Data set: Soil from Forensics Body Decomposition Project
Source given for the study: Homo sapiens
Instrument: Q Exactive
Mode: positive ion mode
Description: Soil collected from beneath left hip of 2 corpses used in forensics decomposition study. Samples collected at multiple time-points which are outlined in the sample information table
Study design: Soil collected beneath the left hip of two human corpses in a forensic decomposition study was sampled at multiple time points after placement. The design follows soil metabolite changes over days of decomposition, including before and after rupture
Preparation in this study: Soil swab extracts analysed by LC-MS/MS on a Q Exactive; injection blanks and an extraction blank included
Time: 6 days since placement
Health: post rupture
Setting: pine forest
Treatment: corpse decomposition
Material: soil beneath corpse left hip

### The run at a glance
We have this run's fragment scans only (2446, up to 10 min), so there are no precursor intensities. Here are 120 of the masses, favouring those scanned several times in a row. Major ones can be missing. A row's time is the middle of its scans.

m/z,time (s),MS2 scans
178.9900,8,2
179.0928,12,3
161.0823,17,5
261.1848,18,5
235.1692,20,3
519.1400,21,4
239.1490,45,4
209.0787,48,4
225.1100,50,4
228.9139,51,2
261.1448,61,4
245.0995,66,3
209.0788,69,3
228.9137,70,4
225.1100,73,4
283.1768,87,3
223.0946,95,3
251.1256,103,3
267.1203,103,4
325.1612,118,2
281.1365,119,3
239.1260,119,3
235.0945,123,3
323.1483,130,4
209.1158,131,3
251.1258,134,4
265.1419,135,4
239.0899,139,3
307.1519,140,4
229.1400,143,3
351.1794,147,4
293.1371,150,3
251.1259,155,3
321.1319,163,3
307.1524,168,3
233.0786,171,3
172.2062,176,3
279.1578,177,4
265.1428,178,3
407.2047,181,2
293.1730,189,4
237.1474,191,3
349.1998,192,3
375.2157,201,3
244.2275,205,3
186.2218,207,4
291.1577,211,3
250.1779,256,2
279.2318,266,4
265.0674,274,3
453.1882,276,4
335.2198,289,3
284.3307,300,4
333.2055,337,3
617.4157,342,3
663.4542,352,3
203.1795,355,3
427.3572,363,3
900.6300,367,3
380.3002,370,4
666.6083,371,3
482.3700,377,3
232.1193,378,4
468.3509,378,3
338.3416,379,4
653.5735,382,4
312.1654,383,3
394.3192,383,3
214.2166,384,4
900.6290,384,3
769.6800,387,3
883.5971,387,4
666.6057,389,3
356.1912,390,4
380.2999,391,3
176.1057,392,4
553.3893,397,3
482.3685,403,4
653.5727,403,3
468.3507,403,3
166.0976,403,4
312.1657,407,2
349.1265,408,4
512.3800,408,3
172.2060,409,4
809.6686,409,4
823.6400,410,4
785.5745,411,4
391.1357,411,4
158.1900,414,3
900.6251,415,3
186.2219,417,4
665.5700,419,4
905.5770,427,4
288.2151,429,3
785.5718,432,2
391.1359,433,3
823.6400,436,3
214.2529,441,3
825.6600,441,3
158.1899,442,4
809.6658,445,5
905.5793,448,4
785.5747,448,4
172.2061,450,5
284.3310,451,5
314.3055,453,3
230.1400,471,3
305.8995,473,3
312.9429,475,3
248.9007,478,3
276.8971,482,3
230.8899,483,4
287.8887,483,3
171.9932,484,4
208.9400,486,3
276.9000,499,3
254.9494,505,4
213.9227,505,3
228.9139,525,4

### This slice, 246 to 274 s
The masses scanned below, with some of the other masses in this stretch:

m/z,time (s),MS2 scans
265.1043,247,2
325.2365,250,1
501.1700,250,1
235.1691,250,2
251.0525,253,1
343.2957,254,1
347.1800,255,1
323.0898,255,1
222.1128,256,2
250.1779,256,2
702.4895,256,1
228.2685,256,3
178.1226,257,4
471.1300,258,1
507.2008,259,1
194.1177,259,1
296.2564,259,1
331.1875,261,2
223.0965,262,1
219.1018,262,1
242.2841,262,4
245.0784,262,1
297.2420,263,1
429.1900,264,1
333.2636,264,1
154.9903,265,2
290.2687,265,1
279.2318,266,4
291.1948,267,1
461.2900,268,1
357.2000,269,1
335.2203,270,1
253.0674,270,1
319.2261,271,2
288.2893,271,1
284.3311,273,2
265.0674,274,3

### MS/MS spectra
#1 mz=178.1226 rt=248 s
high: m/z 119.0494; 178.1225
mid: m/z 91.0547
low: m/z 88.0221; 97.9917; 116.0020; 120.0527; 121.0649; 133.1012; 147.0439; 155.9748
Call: The ion is C11H16NO+. (p = 1.00).
Peak formulas, by exact mass: m/z 91.0547 C7H7+ (C4H9NO lost); m/z 119.0494 C8H7O+ (C3H9N lost); m/z 121.0649 C8H9O+ (C3H7N lost); m/z 133.1012 C10H13+ (CH3NO lost); m/z 178.1225 C11H16NO+ precursor

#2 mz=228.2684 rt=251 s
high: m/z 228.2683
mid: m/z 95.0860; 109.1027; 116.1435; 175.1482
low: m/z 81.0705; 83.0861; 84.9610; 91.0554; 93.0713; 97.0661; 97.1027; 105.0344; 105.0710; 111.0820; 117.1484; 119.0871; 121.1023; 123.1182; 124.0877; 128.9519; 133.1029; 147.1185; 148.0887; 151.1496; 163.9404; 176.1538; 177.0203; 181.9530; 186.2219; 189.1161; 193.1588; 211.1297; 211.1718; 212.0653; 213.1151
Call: The ion is C15H34N+.

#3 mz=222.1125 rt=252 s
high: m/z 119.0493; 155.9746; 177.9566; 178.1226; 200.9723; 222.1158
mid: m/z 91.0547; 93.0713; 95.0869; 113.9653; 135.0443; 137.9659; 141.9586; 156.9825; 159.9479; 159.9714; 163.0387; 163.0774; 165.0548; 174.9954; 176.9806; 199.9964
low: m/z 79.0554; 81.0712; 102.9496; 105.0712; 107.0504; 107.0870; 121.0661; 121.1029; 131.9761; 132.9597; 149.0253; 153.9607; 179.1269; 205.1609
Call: Neutral losses: CO2 to 178.1226, C3H9N to 163.0387. By mass alone: 121.0661 C8H9O+, 107.0504 C7H7O+, 105.0712 C8H9+, 91.0547 C7H7+, 79.0554 C6H7+. Possible markers: 91.0547 (benzyl or tropylium).

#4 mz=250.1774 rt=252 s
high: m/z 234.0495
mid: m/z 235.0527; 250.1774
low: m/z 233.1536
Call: Best ion formula, uncertain: C13H25NNaO2+. Another ion of the same compound would help confirm this. Much of the strong signal is not assigned to this ion.

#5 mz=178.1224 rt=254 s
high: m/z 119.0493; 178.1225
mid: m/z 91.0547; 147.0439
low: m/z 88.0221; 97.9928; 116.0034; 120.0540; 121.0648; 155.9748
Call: The ion is C11H16NO+. (p = 1.00).
Peak formulas, by exact mass: m/z 91.0547 C7H7+ (C4H9NO lost); m/z 119.0493 C8H7O+ (C3H9N lost); m/z 121.0648 C8H9O+ (C3H7N lost); m/z 178.1225 C11H16NO+ precursor

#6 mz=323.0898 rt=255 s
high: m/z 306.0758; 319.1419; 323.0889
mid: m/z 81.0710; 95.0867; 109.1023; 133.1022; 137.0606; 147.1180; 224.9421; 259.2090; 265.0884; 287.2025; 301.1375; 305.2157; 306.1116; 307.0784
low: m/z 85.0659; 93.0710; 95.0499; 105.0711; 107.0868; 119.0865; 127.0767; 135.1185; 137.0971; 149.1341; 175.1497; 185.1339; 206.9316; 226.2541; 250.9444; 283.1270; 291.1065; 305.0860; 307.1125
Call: The ion is C17H16NaO5+. Another ion of the same compound would help confirm this. Much of the strong signal is not assigned to this ion.

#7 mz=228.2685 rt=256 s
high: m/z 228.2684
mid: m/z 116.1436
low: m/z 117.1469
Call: The ion is C15H34N+. (p = 1.00). Class: Organonitrogen compounds.
Peak formulas, by exact mass: m/z 116.1436 C7H18N+; m/z 228.2684 C15H34N+ precursor

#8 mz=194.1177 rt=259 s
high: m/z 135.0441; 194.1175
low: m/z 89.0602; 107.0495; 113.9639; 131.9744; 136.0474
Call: The ion is C11H16NO2+. (p = 0.99).
Peak formulas, by exact mass: m/z 107.0495 C7H7O+ (C4H9NO lost); m/z 135.0441 C8H7O2+ (C3H9N lost); m/z 194.1175 C11H16NO2+ precursor

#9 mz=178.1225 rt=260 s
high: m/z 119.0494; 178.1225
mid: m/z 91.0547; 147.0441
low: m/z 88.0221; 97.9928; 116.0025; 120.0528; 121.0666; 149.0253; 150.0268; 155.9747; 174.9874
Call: The ion is C11H16NO+. (p = 1.00).
Peak formulas, by exact mass: m/z 91.0547 C7H7+ (C4H9NO lost); m/z 119.0494 C8H7O+ (C3H9N lost); m/z 178.1225 C11H16NO+ precursor

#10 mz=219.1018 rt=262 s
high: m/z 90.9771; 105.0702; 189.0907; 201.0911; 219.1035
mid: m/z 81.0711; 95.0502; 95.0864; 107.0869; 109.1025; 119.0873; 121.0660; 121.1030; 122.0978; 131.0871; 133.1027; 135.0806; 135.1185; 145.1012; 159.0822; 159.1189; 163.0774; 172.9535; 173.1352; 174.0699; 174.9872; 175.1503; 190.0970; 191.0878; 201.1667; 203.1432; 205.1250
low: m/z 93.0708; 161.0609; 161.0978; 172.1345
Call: The ion is C13H15O3+. A better scan would help confirm this.

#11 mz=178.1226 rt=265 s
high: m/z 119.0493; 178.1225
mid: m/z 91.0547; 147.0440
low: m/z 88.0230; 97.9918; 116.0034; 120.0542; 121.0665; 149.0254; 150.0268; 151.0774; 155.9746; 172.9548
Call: The ion is C11H16NO+. (p = 1.00).
Peak formulas, by exact mass: m/z 91.0547 C7H7+ (C4H9NO lost); m/z 119.0493 C8H7O+ (C3H9N lost); m/z 178.1225 C11H16NO+ precursor

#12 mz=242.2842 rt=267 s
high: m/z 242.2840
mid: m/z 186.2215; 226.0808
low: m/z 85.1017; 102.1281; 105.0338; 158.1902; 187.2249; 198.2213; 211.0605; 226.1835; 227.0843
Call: The ion is C16H36N+.

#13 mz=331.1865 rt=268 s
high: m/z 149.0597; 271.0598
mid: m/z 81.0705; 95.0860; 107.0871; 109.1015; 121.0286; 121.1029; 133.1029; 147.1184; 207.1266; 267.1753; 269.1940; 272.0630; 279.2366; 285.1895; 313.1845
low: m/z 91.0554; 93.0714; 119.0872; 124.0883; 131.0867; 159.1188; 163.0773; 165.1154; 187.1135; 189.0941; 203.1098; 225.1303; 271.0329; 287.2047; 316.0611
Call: By mass alone: 131.0867 C10H11+, 109.1015 C8H13+, 95.0860 C7H11+, 91.0554 C7H7+, 81.0705 C6H9+.

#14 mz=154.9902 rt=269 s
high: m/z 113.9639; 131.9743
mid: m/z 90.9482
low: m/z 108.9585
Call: Reads as iron adduct ion (FeC4H7N2O+). (p = 0.92)

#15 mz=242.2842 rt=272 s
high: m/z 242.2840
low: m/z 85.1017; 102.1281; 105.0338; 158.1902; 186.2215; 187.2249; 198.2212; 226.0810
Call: The ion is C16H36N+. (p = 0.92). Class: Organonitrogen compounds.
Peak formulas, by exact mass: m/z 85.1017 C6H13+; m/z 102.1281 C6H16N+; m/z 158.1902 C10H24N+ (C6H12 lost); m/z 186.2215 C12H28N+ (C4H8 lost); m/z 198.2212 C13H28N+ (C3H8 lost); m/z 242.2840 C16H36N+ precursor

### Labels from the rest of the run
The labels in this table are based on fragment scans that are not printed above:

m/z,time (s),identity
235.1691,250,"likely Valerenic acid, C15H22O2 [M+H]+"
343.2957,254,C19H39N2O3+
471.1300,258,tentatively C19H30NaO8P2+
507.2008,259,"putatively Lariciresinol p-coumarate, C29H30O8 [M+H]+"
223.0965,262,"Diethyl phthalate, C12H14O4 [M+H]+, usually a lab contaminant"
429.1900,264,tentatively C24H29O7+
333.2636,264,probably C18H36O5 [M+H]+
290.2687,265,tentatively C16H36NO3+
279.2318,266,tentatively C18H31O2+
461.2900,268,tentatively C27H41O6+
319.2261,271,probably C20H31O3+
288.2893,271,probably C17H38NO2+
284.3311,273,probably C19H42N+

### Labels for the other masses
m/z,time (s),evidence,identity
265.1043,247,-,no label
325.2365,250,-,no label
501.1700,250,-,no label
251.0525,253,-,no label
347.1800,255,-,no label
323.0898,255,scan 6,probably C17H16NaO5+ (the spectrum may be mixed)
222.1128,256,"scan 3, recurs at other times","no label (perhaps background, or a peak's tail)"
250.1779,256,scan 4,tentatively C13H25NNaO2+ (the spectrum may be mixed)
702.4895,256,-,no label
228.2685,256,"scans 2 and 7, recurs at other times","probably C15H34N+ (perhaps background, or a peak's tail)"
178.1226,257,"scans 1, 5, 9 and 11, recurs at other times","C11H16NO+ (perhaps background, or a peak's tail)"
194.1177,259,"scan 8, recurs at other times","C11H16NO2+ (perhaps background, or a peak's tail)"
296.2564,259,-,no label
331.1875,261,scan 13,no label
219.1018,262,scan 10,probably C13H15O3+
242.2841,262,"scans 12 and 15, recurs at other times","probably C16H36N+ (perhaps background, or a peak's tail)"
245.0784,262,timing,"probably [M+Na]+ of the molecule that gives 223.0965 (Diethyl phthalate), usually a lab contaminant"
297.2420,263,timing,probably [M+H-2H2O]+ of the molecule that gives 333.2636 (C18H36O5)
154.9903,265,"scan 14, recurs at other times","probably an iron adduct ion (perhaps background, or a peak's tail)"
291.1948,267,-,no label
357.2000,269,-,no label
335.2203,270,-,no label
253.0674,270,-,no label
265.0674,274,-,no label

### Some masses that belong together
- At 262 s, 2 masses probably come from one molecule, Diethyl phthalate (C12H14O4), usually a lab contaminant: 223.0965 [M+H]+ and 245.0784 [M+Na]+.
- At 264 s, 2 masses probably come from one molecule, C18H36O5: 333.2636 [M+H]+ and 297.2420 [M+H-2H2O]+.